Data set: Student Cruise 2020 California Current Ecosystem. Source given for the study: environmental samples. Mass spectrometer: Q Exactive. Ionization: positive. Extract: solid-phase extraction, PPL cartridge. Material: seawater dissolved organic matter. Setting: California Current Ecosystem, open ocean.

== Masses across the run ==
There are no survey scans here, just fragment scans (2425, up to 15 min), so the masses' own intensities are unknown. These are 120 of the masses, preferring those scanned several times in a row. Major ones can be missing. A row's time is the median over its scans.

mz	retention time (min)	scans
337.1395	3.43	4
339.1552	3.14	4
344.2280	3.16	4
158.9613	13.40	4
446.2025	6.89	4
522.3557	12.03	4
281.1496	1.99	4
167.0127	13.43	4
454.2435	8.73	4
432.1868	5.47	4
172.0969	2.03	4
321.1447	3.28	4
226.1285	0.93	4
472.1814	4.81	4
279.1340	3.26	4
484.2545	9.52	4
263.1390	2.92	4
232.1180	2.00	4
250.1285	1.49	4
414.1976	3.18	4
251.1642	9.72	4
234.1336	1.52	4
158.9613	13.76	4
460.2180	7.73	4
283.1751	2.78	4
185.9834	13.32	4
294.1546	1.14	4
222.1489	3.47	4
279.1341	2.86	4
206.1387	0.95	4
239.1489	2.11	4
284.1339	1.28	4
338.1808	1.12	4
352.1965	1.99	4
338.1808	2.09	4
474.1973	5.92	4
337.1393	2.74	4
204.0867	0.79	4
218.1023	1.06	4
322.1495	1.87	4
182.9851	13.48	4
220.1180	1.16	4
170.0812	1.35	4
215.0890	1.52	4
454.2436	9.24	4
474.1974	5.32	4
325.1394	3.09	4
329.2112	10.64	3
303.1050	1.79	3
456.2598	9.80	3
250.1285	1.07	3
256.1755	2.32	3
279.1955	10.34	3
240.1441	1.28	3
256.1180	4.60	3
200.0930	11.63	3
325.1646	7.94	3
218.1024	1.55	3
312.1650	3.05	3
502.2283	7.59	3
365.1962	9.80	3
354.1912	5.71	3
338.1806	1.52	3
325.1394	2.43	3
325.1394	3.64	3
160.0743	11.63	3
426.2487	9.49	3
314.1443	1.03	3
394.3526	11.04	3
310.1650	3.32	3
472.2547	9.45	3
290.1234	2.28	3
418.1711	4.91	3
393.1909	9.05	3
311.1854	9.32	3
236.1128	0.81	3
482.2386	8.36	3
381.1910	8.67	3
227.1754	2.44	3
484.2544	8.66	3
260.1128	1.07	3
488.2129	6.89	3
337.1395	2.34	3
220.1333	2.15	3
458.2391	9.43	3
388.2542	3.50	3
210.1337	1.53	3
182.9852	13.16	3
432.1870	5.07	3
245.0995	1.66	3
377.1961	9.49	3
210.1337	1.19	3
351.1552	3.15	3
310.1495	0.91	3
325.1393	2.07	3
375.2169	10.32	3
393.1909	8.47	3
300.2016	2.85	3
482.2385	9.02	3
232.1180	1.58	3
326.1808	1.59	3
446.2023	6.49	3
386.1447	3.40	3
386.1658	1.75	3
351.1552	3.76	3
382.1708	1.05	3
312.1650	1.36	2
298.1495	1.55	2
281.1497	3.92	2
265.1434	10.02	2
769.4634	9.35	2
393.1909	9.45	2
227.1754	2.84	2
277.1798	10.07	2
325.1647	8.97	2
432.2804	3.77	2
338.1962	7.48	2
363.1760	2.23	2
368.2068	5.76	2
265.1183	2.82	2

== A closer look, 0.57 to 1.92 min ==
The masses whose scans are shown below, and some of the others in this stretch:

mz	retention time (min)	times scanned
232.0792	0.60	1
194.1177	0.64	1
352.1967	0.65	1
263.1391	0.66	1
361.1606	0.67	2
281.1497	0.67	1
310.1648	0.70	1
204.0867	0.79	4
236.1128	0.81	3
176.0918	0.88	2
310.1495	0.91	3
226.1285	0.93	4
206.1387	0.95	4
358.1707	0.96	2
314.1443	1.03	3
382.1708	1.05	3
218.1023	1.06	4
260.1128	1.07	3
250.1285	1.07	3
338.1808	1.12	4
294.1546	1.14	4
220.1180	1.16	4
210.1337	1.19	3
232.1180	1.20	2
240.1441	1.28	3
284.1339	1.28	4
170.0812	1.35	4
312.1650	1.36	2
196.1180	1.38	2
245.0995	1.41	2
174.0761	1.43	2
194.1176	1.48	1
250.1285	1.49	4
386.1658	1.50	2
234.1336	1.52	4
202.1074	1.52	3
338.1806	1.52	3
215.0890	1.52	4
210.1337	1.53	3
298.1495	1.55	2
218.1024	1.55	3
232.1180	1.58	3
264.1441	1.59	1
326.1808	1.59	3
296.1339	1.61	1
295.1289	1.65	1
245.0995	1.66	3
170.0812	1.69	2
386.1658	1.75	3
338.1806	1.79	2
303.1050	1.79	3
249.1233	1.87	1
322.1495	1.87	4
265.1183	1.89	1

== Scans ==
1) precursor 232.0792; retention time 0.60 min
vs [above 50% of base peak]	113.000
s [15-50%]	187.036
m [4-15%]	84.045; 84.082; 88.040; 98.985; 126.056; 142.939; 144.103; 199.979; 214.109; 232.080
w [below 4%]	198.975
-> Ranked ion formulas (unconfirmed): C7H15NNaO6+, score 0.17. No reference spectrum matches.

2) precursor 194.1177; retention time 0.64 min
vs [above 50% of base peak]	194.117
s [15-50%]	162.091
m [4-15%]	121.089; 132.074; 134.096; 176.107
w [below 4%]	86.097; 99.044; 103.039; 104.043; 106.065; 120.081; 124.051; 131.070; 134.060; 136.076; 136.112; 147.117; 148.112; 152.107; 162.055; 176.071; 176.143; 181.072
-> Ion formula C11H16NO2+; adduct and structure open. Estimated probability 0.99.
Peak assignments: m/z 99.044 C5H7O2+ (loss of C6H9N) | m/z 120.081 C8H10N+ (loss of C3H6O2) | m/z 121.089 C8H11N+• | m/z 134.060 C8H8NO+ (loss of C3H8O) | m/z 134.096 C9H12N+ (loss of C2H4O2) | m/z 148.112 C10H14N+ (loss of CH2O2) | m/z 162.091 C10H12NO+ (loss of CH4O) | m/z 176.107 C11H14NO+ (loss of H2O) | m/z 194.117 C11H16NO2+ (precursor)

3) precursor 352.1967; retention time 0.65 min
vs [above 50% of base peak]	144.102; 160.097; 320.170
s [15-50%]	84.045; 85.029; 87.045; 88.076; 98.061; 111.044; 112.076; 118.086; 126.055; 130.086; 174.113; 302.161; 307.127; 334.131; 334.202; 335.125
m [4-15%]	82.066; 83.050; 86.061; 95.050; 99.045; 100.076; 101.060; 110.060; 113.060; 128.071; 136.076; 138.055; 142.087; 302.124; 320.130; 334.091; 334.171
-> Likely formula C15H29NO8 ([M+H]+, ion C15H30NO8+). Estimated probability 0.95.
Peak assignments: m/z 82.066 C5H8N+ | m/z 83.050 C5H7O+ | m/z 84.045 C4H6NO+ | m/z 85.029 C4H5O2+ | m/z 86.061 C4H8NO+ | m/z 87.045 C4H7O2+ | m/z 88.076 C4H10NO+ | m/z 95.050 C6H7O+ | m/z 98.061 C5H8NO+ | m/z 99.045 C5H7O2+ | m/z 100.076 C5H10NO+ | m/z 101.060 C5H9O2+ | m/z 110.060 C6H8NO+ | m/z 111.044 C6H7O2+ | m/z 112.076 C6H10NO+ | m/z 113.060 C6H9O2+ | m/z 118.086 C5H12NO2+ | m/z 126.055 C6H8NO2+ | m/z 128.071 C6H10NO2+ | m/z 130.086 C6H12NO2+ | m/z 136.076 C8H10NO+ | m/z 138.055 C7H8NO2+ | m/z 142.087 C7H12NO2+ | m/z 144.102 C7H14NO2+ | m/z 160.097 C7H14NO3+ (loss of C8H16O5) | m/z 174.113 C8H16NO3+ (loss of C7H14O5) | m/z 302.161 C14H24NO6+ | m/z 320.170 C14H26NO7+ (loss of CH4O)

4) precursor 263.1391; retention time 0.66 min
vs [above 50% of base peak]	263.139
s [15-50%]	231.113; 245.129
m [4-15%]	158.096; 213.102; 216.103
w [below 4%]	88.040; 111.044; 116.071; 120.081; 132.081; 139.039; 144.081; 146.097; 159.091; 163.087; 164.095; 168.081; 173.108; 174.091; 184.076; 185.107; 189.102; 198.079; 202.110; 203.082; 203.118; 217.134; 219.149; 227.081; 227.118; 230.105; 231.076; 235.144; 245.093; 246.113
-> Ion formula C14H19N2O3+; adduct and structure open. Estimated probability 1.00.
Peak assignments: m/z 144.081 C10H10N+ (loss of C4H9NO3) | m/z 158.096 C11H12N+ (loss of C3H7NO3) | m/z 159.091 C10H11N2+ (loss of C4H8O3) | m/z 174.091 C11H12NO+ (loss of C3H7NO2) | m/z 184.076 C12H10NO+ | m/z 185.107 C12H13N2+ (loss of C2H6O3) | m/z 203.082 C11H11N2O2+ (loss of C3H8O) | m/z 203.118 C12H15N2O+ (loss of C2H4O2) | m/z 213.102 C13H13N2O+ | m/z 216.103 C13H14NO2+ (loss of CH5NO) | m/z 217.134 C13H17N2O+ (loss of CH2O2) | m/z 231.113 C13H15N2O2+ (loss of CH4O) | m/z 245.129 C14H17N2O2+ (loss of H2O) | m/z 263.139 C14H19N2O3+ (precursor)

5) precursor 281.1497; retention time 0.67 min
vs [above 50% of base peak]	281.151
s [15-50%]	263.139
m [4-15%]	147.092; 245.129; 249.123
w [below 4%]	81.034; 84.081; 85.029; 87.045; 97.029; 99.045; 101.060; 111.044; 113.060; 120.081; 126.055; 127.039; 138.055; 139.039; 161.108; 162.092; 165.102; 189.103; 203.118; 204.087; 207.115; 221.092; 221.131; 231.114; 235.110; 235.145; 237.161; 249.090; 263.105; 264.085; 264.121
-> Ion formula C14H21N2O4+; adduct and structure open. Estimated probability 0.99.
Peak assignments: m/z 81.034 C5H5O+ | m/z 84.081 C5H10N+ (loss of C9H11NO4) | m/z 85.029 C4H5O2+ (loss of C10H16N2O2) | m/z 87.045 C4H7O2+ (loss of C10H14N2O2) | m/z 97.029 C5H5O2+ (loss of C9H16N2O2) | m/z 99.045 C5H7O2+ (loss of C9H14N2O2) | m/z 101.060 C5H9O2+ (loss of C9H12N2O2) | m/z 111.044 C6H7O2+ (loss of C8H14N2O2) | m/z 113.060 C6H9O2+ (loss of C8H12N2O2) | m/z 120.081 C8H10N+ (loss of C6H11NO4) | m/z 126.055 C6H8NO2+ (loss of C8H13NO2) | m/z 127.039 C6H7O3+ (loss of C8H14N2O) | m/z 138.055 C7H8NO2+ (loss of C7H13NO2) | m/z 139.039 C7H7O3+ (loss of C7H14N2O) | m/z 147.092 C9H11N2+ (loss of C5H10O4) | m/z 161.108 C10H13N2+ (loss of C4H8O4) | m/z 162.092 C10H12NO+ (loss of C4H9NO3) | m/z 165.102 C9H13N2O+ (loss of C5H8O3) | m/z 189.103 C11H13N2O+ (loss of C3H8O3) | m/z 203.118 C12H15N2O+ (loss of C2H6O3) | m/z 221.092 C11H13N2O3+ (loss of C3H8O) | m/z 231.114 C13H15N2O2+ | m/z 235.145 C13H19N2O2+ (loss of CH2O2) | m/z 245.129 C14H17N2O2+ (loss of 2 H2O) | m/z 249.123 C13H17N2O3+ (loss of CH4O) | m/z 263.139 C14H19N2O3+ (loss of H2O) | m/z 281.151 C14H21N2O4+ (precursor)

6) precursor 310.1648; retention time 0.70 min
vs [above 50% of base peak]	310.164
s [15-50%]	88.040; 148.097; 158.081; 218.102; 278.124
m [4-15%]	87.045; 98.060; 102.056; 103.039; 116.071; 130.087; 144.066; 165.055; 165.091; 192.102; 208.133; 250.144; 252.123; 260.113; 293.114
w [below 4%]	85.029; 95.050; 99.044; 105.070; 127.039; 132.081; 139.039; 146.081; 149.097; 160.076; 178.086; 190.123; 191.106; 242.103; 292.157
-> Ion formula C16H24NO5+; adduct and structure open. Estimated probability 0.97.
Peak assignments: m/z 85.029 C4H5O2+ | m/z 87.045 C4H7O2+ | m/z 88.040 C3H6NO2+ | m/z 95.050 C6H7O+ | m/z 98.060 C5H8NO+ | m/z 99.044 C5H7O2+ | m/z 102.056 C4H8NO2+ | m/z 103.039 C4H7O3+ | m/z 105.070 C8H9+ | m/z 116.071 C5H10NO2+ (loss of C11H14O3) | m/z 127.039 C6H7O3+ (loss of C10H17NO2) | m/z 130.087 C6H12NO2+ (loss of C10H12O3) | m/z 132.081 C9H10N+ (loss of C7H14O5) | m/z 139.039 C7H7O3+ (loss of C9H17NO2) | m/z 144.066 C6H10NO3+ (loss of C10H14O2) | m/z 146.081 C6H12NO3+ (loss of C10H12O2) | m/z 148.097 C6H14NO3+ (loss of C10H10O2) | m/z 149.097 C10H13O+ (loss of C6H11NO4) | m/z 158.081 C7H12NO3+ (loss of C9H12O2) | m/z 160.076 C10H10NO+ (loss of C6H14O4) | m/z 165.055 C9H9O3+ (loss of C7H15NO2) | m/z 165.091 C10H13O2+ (loss of C6H11NO3) | m/z 178.086 C10H12NO2+ (loss of C6H12O3) | m/z 190.123 C12H16NO+ (loss of C4H8O4) | m/z 191.106 C12H15O2+ (loss of C4H9NO3) | m/z 192.102 C11H14NO2+ (loss of C5H10O3) | m/z 208.133 C12H18NO2+ (loss of C4H6O3) | m/z 218.102 C9H16NO5+ (loss of C7H8) | m/z 242.103 C11H16NO5+ (loss of C5H8) | m/z 250.144 C14H20NO3+ (loss of C2H4O2) | m/z 252.123 C13H18NO4+ (loss of C3H6O) | m/z 310.164 C16H24NO5+ (precursor)

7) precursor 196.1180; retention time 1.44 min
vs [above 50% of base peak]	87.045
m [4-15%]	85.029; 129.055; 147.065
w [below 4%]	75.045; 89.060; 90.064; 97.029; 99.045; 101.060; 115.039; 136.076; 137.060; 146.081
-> Ion formula C7H18NO5+; adduct and structure open. Estimated probability 1.00. Likely class: Organooxygen compounds.
Peak assignments: m/z 85.029 C4H5O2+ | m/z 87.045 C4H7O2+ | m/z 129.055 C6H9O3+ | m/z 147.065 C6H11O4+

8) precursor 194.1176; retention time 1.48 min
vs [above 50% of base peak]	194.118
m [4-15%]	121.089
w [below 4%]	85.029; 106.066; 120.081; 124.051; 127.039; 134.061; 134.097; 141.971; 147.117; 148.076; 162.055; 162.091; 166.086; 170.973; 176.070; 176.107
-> Ion formula C11H16NO2+; adduct and structure open. Estimated probability 0.99.
Peak assignments: m/z 85.029 C4H5O2+ (loss of C7H11N) | m/z 106.066 C7H8N+ (loss of C4H8O2) | m/z 120.081 C8H10N+ (loss of C3H6O2) | m/z 121.089 C8H11N+• | m/z 134.061 C8H8NO+ (loss of C3H8O) | m/z 134.097 C9H12N+ (loss of C2H4O2) | m/z 148.076 C9H10NO+ (loss of C2H6O) | m/z 162.091 C10H12NO+ (loss of CH4O) | m/z 166.086 C9H12NO2+ (loss of C2H4) | m/z 176.107 C11H14NO+ (loss of H2O) | m/z 194.118 C11H16NO2+ (precursor)

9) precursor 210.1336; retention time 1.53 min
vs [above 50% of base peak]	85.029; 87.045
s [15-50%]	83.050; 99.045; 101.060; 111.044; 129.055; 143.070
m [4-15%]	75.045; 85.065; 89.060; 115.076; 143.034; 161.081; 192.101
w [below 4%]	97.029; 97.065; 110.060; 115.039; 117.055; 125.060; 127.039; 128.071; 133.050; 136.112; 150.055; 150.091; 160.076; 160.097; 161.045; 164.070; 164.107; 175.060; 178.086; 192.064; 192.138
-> Ion formula C8H20NO5+; adduct and structure open. Estimated probability 1.00.
Peak assignments: m/z 75.045 C3H7O2+ (loss of C5H13NO3) | m/z 83.050 C5H7O+ | m/z 85.029 C4H5O2+ | m/z 85.065 C5H9O+ | m/z 87.045 C4H7O2+ | m/z 89.060 C4H9O2+ (loss of C4H11NO3) | m/z 99.045 C5H7O2+ | m/z 101.060 C5H9O2+ | m/z 111.044 C6H7O2+ | m/z 115.076 C6H11O2+ | m/z 129.055 C6H9O3+ | m/z 143.070 C7H11O3+ | m/z 161.081 C7H13O4+

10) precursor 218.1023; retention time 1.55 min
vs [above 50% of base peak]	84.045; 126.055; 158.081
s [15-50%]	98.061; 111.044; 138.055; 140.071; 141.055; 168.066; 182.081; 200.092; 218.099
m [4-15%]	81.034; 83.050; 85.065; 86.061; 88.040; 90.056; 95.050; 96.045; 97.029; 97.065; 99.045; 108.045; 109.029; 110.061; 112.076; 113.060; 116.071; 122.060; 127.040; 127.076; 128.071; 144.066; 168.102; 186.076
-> Ion formula C9H16NO5+; adduct and structure open. Estimated probability 1.00.
Peak assignments: m/z 81.034 C5H5O+ (loss of C4H11NO4) | m/z 83.050 C5H7O+ (loss of C4H9NO4) | m/z 84.045 C4H6NO+ (loss of C5H10O4) | m/z 85.065 C5H9O+ (loss of C4H7NO4) | m/z 86.061 C4H8NO+ (loss of C5H8O4) | m/z 88.040 C3H6NO2+ (loss of C6H10O3) | m/z 90.056 C3H8NO2+ (loss of C6H8O3) | m/z 95.050 C6H7O+ (loss of C3H9NO4) | m/z 96.045 C5H6NO+ (loss of C4H10O4) | m/z 97.029 C5H5O2+ (loss of C4H11NO3) | m/z 97.065 C6H9O+ (loss of C3H7NO4) | m/z 98.061 C5H8NO+ (loss of C4H8O4) | m/z 99.045 C5H7O2+ (loss of C4H9NO3) | m/z 108.045 C6H6NO+ | m/z 109.029 C6H5O2+ | m/z 110.061 C6H8NO+ (loss of C3H8O4) | m/z 111.044 C6H7O2+ (loss of C3H9NO3) | m/z 112.076 C6H10NO+ (loss of C3H6O4) | m/z 113.060 C6H9O2+ (loss of C3H7NO3) | m/z 116.071 C5H10NO2+ (loss of C4H6O3) | m/z 122.060 C7H8NO+ | m/z 126.055 C6H8NO2+ (loss of C3H8O3) | m/z 127.040 C6H7O3+ (loss of C3H9NO2) | m/z 127.076 C7H11O2+ (loss of C2H5NO3) | m/z 128.071 C6H10NO2+ (loss of C3H6O3) | m/z 138.055 C7H8NO2+ | m/z 140.071 C7H10NO2+ (loss of C2H6O3) | m/z 141.055 C7H9O3+ (loss of C2H7NO2) | m/z 144.066 C6H10NO3+ (loss of C3H6O2) | m/z 158.081 C7H12NO3+ (loss of C2H4O2) | m/z 168.066 C8H10NO3+ | m/z 182.081 C9H12NO3+ (loss of 2 H2O) | m/z 186.076 C8H12NO4+ (loss of CH4O) | m/z 200.092 C9H14NO4+ (loss of H2O)

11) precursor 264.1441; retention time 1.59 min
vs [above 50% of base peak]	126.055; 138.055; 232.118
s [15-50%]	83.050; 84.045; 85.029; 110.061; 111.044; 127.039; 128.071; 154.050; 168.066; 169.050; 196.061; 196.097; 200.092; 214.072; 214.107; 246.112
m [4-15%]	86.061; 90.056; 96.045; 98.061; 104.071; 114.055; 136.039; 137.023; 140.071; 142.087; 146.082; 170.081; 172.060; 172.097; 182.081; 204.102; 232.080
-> Likely formula C11H21NO6 ([M+H]+, ion C11H22NO6+). Estimated probability 0.95.
Peak assignments: m/z 83.050 C5H7O+ (loss of C6H15NO5) | m/z 84.045 C4H6NO+ (loss of C7H16O5) | m/z 85.029 C4H5O2+ (loss of C7H17NO4) | m/z 86.061 C4H8NO+ (loss of C7H14O5) | m/z 90.056 C3H8NO2+ (loss of C8H14O4) | m/z 96.045 C5H6NO+ | m/z 98.061 C5H8NO+ (loss of C6H14O5) | m/z 104.071 C4H10NO2+ (loss of C7H12O4) | m/z 110.061 C6H8NO+ | m/z 111.044 C6H7O2+ | m/z 114.055 C5H8NO2+ (loss of C6H14O4) | m/z 126.055 C6H8NO2+ | m/z 127.039 C6H7O3+ | m/z 128.071 C6H10NO2+ (loss of C5H12O4) | m/z 136.039 C7H6NO2+ | m/z 137.023 C7H5O3+ | m/z 138.055 C7H8NO2+ | m/z 140.071 C7H10NO2+ | m/z 142.087 C7H12NO2+ (loss of C4H10O4) | m/z 146.082 C6H12NO3+ (loss of C5H10O3) | m/z 168.066 C8H10NO3+ | m/z 169.050 C8H9O4+ | m/z 170.081 C8H12NO3+ | m/z 172.097 C8H14NO3+ (loss of C3H8O3) | m/z 182.081 C9H12NO3+ | m/z 196.097 C10H14NO3+ | m/z 200.092 C9H14NO4+ | m/z 214.107 C10H16NO4+ | m/z 232.118 C10H18NO5+ (loss of CH4O)

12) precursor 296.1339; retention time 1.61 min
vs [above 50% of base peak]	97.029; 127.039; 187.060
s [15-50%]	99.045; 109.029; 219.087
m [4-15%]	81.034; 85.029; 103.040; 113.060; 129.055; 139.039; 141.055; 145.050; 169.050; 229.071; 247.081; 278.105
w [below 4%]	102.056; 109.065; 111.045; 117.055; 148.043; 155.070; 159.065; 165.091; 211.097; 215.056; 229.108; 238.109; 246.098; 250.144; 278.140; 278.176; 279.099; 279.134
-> Likely formula C11H18O8 ([M+NH4]+, ion C11H22NO8+). Estimated probability 0.98.
Peak assignments: m/z 81.034 C5H5O+ | m/z 85.029 C4H5O2+ | m/z 97.029 C5H5O2+ | m/z 99.045 C5H7O2+ (loss of C6H15NO6) | m/z 103.040 C4H7O3+ (loss of C7H15NO5) | m/z 109.029 C6H5O2+ | m/z 113.060 C6H9O2+ (loss of C5H13NO6) | m/z 127.039 C6H7O3+ | m/z 129.055 C6H9O3+ (loss of C5H13NO5) | m/z 139.039 C7H7O3+ | m/z 141.055 C7H9O3+ | m/z 145.050 C6H9O4+ (loss of C5H13NO4) | m/z 169.050 C8H9O4+ | m/z 187.060 C8H11O5+ | m/z 219.087 C9H15O6+ (loss of C2H7NO2) | m/z 229.071 C10H13O6+ | m/z 247.081 C10H15O7+

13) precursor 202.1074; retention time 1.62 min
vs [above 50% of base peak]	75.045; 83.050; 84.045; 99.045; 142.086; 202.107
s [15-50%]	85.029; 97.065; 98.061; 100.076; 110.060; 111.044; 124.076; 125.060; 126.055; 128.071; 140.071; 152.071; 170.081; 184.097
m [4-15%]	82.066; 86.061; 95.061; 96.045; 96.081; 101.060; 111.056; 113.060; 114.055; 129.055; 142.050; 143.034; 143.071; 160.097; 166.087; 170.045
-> Ion formula C9H16NO4+; adduct and structure open. Possibly formed in the source. Estimated probability 1.00.
Peak assignments: m/z 75.045 C3H7O2+ (loss of C6H9NO2) | m/z 82.066 C5H8N+ (loss of C4H8O4) | m/z 83.050 C5H7O+ (loss of C4H9NO3) | m/z 84.045 C4H6NO+ (loss of C5H10O3) | m/z 85.029 C4H5O2+ (loss of C5H11NO2) | m/z 86.061 C4H8NO+ (loss of C5H8O3) | m/z 96.045 C5H6NO+ (loss of C4H10O3) | m/z 96.081 C6H10N+ (loss of C3H6O4) | m/z 97.065 C6H9O+ (loss of C3H7NO3) | m/z 98.061 C5H8NO+ (loss of C4H8O3) | m/z 99.045 C5H7O2+ (loss of C4H9NO2) | m/z 100.076 C5H10NO+ (loss of C4H6O3) | m/z 101.060 C5H9O2+ (loss of C4H7NO2) | m/z 110.060 C6H8NO+ (loss of C3H8O3) | m/z 111.044 C6H7O2+ (loss of C3H9NO2) | m/z 113.060 C6H9O2+ (loss of C3H7NO2) | m/z 114.055 C5H8NO2+ (loss of C4H8O2) | m/z 124.076 C7H10NO+ (loss of C2H6O3) | m/z 125.060 C7H9O2+ (loss of C2H7NO2) | m/z 126.055 C6H8NO2+ (loss of C3H8O2) | m/z 128.071 C6H10NO2+ (loss of C3H6O2) | m/z 129.055 C6H9O3+ (loss of C3H7NO) | m/z 140.071 C7H10NO2+ (loss of C2H6O2) | m/z 142.050 C6H8NO3+ (loss of C3H8O) | m/z 142.086 C7H12NO2+ (loss of C2H4O2) | m/z 143.034 C6H7O4+ (loss of C3H9N) | m/z 143.071 C7H11O3+ (loss of C2H5NO) | m/z 152.071 C8H10NO2+ | m/z 160.097 C7H14NO3+ (loss of C2H2O) | m/z 166.087 C9H12NO2+ (loss of 2 H2O) | m/z 170.081 C8H12NO3+ (loss of CH4O) | m/z 184.097 C9H14NO3+ (loss of H2O) | m/z 202.107 C9H16NO4+ (precursor)

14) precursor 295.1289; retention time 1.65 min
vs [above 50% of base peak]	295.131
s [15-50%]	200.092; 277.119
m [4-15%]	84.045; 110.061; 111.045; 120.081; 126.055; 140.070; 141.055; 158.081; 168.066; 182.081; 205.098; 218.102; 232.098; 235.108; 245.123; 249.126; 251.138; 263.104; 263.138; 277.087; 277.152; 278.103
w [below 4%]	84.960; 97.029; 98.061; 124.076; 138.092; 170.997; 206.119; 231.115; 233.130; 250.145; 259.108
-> Ion formula C14H19N2O5+; adduct and structure open. Estimated probability 1.00.
Peak assignments: m/z 84.045 C4H6NO+ | m/z 97.029 C5H5O2+ (loss of C9H14N2O3) | m/z 98.061 C5H8NO+ (loss of C9H11NO4) | m/z 110.061 C6H8NO+ (loss of C8H11NO4) | m/z 111.045 C6H7O2+ (loss of C8H12N2O3) | m/z 120.081 C8H10N+ (loss of C6H9NO5) | m/z 124.076 C7H10NO+ (loss of C7H9NO4) | m/z 126.055 C6H8NO2+ (loss of C8H11NO3) | m/z 138.092 C8H12NO+ (loss of C6H7NO4) | m/z 140.070 C7H10NO2+ (loss of C7H9NO3) | m/z 141.055 C7H9O3+ (loss of C7H10N2O2) | m/z 158.081 C7H12NO3+ (loss of C7H7NO2) | m/z 168.066 C8H10NO3+ (loss of C6H9NO2) | m/z 182.081 C9H12NO3+ (loss of C5H7NO2) | m/z 200.092 C9H14NO4+ (loss of C5H5NO) | m/z 205.098 C11H13N2O2+ (loss of C3H6O3) | m/z 218.102 C9H16NO5+ (loss of C5H3N) | m/z 232.098 C13H14NO3+ (loss of CH5NO2) | m/z 233.130 C13H17N2O2+ (loss of CH2O3) | m/z 235.108 C12H15N2O3+ (loss of C2H4O2) | m/z 259.108 C14H15N2O3+ (loss of 2 H2O) | m/z 263.104 C13H15N2O4+ (loss of CH4O) | m/z 277.119 C14H17N2O4+ (loss of H2O) | m/z 278.103 C14H16NO5+ (loss of NH3) | m/z 295.131 C14H19N2O5+ (precursor)

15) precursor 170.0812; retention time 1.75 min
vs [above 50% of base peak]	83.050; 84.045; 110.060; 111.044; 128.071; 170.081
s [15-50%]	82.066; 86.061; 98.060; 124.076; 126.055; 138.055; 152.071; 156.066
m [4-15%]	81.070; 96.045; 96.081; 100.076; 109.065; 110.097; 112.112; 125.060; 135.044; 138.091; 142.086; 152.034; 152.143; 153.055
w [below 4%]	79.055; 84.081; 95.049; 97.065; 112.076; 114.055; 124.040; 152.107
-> Ion formula C8H12NO3+; adduct and structure open. Possibly formed in the source. Estimated probability 1.00.
Peak assignments: m/z 81.070 C6H9+ (loss of C2H3NO3) | m/z 82.066 C5H8N+ (loss of C3H4O3) | m/z 83.050 C5H7O+ (loss of C3H5NO2) | m/z 84.045 C4H6NO+ (loss of C4H6O2) | m/z 86.061 C4H8NO+ (loss of C4H4O2) | m/z 96.045 C5H6NO+ (loss of C3H6O2) | m/z 96.081 C6H10N+ (loss of C2H2O3) | m/z 98.060 C5H8NO+ (loss of C3H4O2) | m/z 100.076 C5H10NO+ (loss of C3H2O2) | m/z 109.065 C7H9O+ (loss of CH3NO2) | m/z 110.060 C6H8NO+ (loss of C2H4O2) | m/z 111.044 C6H7O2+ (loss of C2H5NO) | m/z 124.076 C7H10NO+ (loss of CH2O2) | m/z 125.060 C7H9O2+ (loss of CH3NO) | m/z 126.055 C6H8NO2+ (loss of C2H4O) | m/z 128.071 C6H10NO2+ (loss of C2H2O) | m/z 135.044 C8H7O2+ (loss of H2O + NH3) | m/z 138.055 C7H8NO2+ (loss of CH4O) | m/z 142.086 C7H12NO2+ (loss of CO) | m/z 152.071 C8H10NO2+ (loss of H2O) | m/z 153.055 C8H9O3+ (loss of NH3) | m/z 156.066 C7H10NO3+ (loss of CH2) | m/z 170.081 C8H12NO3+ (precursor)

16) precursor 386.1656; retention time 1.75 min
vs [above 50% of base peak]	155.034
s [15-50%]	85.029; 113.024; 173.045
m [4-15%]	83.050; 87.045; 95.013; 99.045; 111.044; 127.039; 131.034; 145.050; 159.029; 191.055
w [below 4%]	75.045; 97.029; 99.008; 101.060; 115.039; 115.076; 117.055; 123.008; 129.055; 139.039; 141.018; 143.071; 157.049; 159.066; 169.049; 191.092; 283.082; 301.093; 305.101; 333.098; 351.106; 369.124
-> Likely formula C14H24O11 ([M+NH4]+, ion C14H28NO11+). Estimated probability 1.00.
Peak assignments: m/z 83.050 C5H7O+ | m/z 85.029 C4H5O2+ | m/z 87.045 C4H7O2+ | m/z 95.013 C5H3O2+ | m/z 99.045 C5H7O2+ | m/z 111.044 C6H7O2+ | m/z 113.024 C5H5O3+ | m/z 127.039 C6H7O3+ | m/z 131.034 C5H7O4+ | m/z 145.050 C6H9O4+ | m/z 155.034 C7H7O4+ | m/z 159.029 C6H7O5+ | m/z 173.045 C7H9O5+ | m/z 191.055 C7H11O6+ (loss of C7H17NO5)

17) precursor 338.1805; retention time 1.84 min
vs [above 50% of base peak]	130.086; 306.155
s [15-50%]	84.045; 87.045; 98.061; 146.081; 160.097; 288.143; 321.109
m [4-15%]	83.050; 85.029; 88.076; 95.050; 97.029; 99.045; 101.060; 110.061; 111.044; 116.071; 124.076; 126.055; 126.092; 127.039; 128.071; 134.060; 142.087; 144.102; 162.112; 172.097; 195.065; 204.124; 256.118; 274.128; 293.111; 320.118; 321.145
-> Likely formula C14H27NO8 ([M+H]+, ion C14H28NO8+). Estimated probability 0.93. Likely class: Organooxygen compounds.
Peak assignments: m/z 83.050 C5H7O+ | m/z 84.045 C4H6NO+ | m/z 85.029 C4H5O2+ | m/z 87.045 C4H7O2+ | m/z 88.076 C4H10NO+ | m/z 95.050 C6H7O+ | m/z 97.029 C5H5O2+ | m/z 98.061 C5H8NO+ | m/z 99.045 C5H7O2+ | m/z 101.060 C5H9O2+ | m/z 110.061 C6H8NO+ | m/z 111.044 C6H7O2+ | m/z 116.071 C5H10NO2+ | m/z 124.076 C7H10NO+ | m/z 126.055 C6H8NO2+ | m/z 126.092 C7H12NO+ | m/z 127.039 C6H7O3+ | m/z 128.071 C6H10NO2+ | m/z 130.086 C6H12NO2+ | m/z 134.060 C8H8NO+ | m/z 142.087 C7H12NO2+ (loss of C7H16O6) | m/z 144.102 C7H14NO2+ (loss of C7H14O6) | m/z 146.081 C6H12NO3+ (loss of C8H16O5) | m/z 160.097 C7H14NO3+ (loss of C7H14O5) | m/z 162.112 C7H16NO3+ (loss of C7H12O5) | m/z 172.097 C8H14NO3+ (loss of C6H14O5) | m/z 204.124 C9H18NO4+ (loss of C5H10O4) | m/z 256.118 C12H18NO5+ | m/z 274.128 C12H20NO6+ | m/z 306.155 C13H24NO7+ (loss of CH4O)

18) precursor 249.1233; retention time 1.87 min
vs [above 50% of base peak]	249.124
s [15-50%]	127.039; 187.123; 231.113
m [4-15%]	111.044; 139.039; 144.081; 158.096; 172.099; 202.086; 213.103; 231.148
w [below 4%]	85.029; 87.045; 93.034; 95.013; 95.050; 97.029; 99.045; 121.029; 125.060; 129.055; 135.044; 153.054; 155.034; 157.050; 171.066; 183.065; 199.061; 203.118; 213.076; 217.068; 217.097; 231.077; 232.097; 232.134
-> Ion formula C13H17N2O3+; adduct and structure open. Estimated probability 1.00.
Peak assignments: m/z 85.029 C4H5O2+ (loss of C9H12N2O) | m/z 87.045 C4H7O2+ (loss of C9H10N2O) | m/z 93.034 C6H5O+ (loss of C7H12N2O2) | m/z 95.013 C5H3O2+ (loss of C8H14N2O) | m/z 95.050 C6H7O+ (loss of C7H10N2O2) | m/z 97.029 C5H5O2+ (loss of C8H12N2O) | m/z 99.045 C5H7O2+ (loss of C8H10N2O) | m/z 111.044 C6H7O2+ (loss of C7H10N2O) | m/z 121.029 C7H5O2+ (loss of C6H12N2O) | m/z 125.060 C7H9O2+ (loss of C6H8N2O) | m/z 127.039 C6H7O3+ (loss of C7H10N2) | m/z 129.055 C6H9O3+ (loss of C7H8N2) | m/z 135.044 C8H7O2+ (loss of C5H10N2O) | m/z 139.039 C7H7O3+ (loss of C6H10N2) | m/z 144.081 C10H10N+ (loss of C3H7NO3) | m/z 153.054 C8H9O3+ (loss of C5H8N2) | m/z 158.096 C11H12N+ (loss of C2H5NO3) | m/z 187.123 C12H15N2+ (loss of CH2O3) | m/z 202.086 C12H12NO2+ (loss of CH5NO) | m/z 203.118 C12H15N2O+ (loss of CH2O2) | m/z 213.103 C13H13N2O+ (loss of 2 H2O) | m/z 217.097 C12H13N2O2+ (loss of CH4O) | m/z 231.113 C13H15N2O2+ (loss of H2O) | m/z 232.097 C13H14NO3+ (loss of NH3) | m/z 249.124 C13H17N2O3+ (precursor)

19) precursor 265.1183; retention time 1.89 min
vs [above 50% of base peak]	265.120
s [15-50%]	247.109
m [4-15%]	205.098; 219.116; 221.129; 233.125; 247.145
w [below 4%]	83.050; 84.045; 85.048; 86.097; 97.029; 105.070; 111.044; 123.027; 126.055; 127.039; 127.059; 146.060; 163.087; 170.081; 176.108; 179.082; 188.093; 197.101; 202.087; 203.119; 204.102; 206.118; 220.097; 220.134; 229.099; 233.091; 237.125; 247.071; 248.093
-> Ion formula C13H17N2O4+; adduct and structure open. Estimated probability 0.99.
Peak assignments: m/z 83.050 C5H7O+ (loss of C8H10N2O3) | m/z 84.045 C4H6NO+ (loss of C9H11NO3) | m/z 86.097 C5H12N+ (loss of C8H5NO4) | m/z 97.029 C5H5O2+ (loss of C8H12N2O2) | m/z 105.070 C8H9+ (loss of C5H8N2O4) | m/z 111.044 C6H7O2+ (loss of C7H10N2O2) | m/z 126.055 C6H8NO2+ (loss of C7H9NO2) | m/z 127.039 C6H7O3+ (loss of C7H10N2O) | m/z 146.060 C9H8NO+ (loss of C4H9NO3) | m/z 163.087 C9H11N2O+ (loss of C4H6O3) | m/z 170.081 C8H12NO3+ (loss of C5H5NO) | m/z 176.108 C11H14NO+ (loss of C2H3NO3) | m/z 179.082 C9H11N2O2+ (loss of C4H6O2) | m/z 188.093 C8H14NO4+ (loss of C5H3N) | m/z 202.087 C12H12NO2+ (loss of CH5NO2) | m/z 203.119 C12H15N2O+ (loss of CH2O3) | m/z 204.102 C12H14NO2+ (loss of CH3NO2) | m/z 205.098 C11H13N2O2+ (loss of C2H4O2) | m/z 206.118 C12H16NO2+ (loss of CHNO2) | m/z 220.097 C12H14NO3+ (loss of CH3NO) | m/z 221.129 C12H17N2O2+ (loss of CO2) | m/z 229.099 C13H13N2O2+ (loss of 2 H2O) | m/z 237.125 C12H17N2O3+ (loss of CO) | m/z 247.109 C13H15N2O3+ (loss of H2O) | m/z 265.120 C13H17N2O4+ (precursor)

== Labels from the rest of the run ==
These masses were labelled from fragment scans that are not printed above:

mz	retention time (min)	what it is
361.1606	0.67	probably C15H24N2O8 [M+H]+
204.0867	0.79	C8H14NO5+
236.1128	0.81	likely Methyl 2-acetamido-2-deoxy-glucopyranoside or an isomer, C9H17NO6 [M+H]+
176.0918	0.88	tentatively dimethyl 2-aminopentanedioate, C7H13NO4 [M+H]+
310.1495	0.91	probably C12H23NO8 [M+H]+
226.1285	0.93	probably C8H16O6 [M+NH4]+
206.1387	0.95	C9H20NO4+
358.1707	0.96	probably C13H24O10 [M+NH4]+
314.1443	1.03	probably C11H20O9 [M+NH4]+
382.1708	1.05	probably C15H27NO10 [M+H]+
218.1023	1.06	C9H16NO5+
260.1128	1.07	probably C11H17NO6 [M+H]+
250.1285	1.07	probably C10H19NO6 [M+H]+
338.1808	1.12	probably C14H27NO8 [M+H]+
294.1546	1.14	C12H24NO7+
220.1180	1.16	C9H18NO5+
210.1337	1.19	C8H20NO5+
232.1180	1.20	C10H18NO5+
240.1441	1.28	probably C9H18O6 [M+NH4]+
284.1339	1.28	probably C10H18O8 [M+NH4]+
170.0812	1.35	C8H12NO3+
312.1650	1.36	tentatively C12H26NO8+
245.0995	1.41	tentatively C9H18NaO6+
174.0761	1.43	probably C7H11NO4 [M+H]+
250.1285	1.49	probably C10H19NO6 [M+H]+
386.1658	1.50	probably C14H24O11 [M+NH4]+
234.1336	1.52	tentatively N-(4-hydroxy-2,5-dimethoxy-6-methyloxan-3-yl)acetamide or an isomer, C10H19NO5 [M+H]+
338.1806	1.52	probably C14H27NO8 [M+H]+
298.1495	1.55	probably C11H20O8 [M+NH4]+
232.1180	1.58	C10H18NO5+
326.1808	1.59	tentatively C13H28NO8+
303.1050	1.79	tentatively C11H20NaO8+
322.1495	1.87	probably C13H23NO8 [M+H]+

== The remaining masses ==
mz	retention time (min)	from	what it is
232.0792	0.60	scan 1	unassigned
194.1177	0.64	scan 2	C11H16NO2+
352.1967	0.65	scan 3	probably C15H29NO8 [M+H]+
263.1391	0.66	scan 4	C14H19N2O3+
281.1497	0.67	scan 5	C14H21N2O4+
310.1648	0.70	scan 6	C16H24NO5+
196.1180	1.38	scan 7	C7H18NO5+
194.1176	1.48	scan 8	C11H16NO2+
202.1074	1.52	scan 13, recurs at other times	C9H16NO4+ (perhaps background, or a peak's tail)
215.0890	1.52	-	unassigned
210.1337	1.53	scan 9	C8H20NO5+
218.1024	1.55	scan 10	C9H16NO5+
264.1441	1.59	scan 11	probably C11H21NO6 [M+H]+
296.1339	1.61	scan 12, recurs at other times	probably C11H18O8 [M+NH4]+ (perhaps background, or a peak's tail)
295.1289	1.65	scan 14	C14H19N2O5+
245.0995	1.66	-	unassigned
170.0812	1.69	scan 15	C8H12NO3+
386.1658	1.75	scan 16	probably C14H24O11 [M+NH4]+
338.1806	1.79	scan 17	probably C14H27NO8 [M+H]+
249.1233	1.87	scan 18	C13H17N2O3+
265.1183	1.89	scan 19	C13H17N2O4+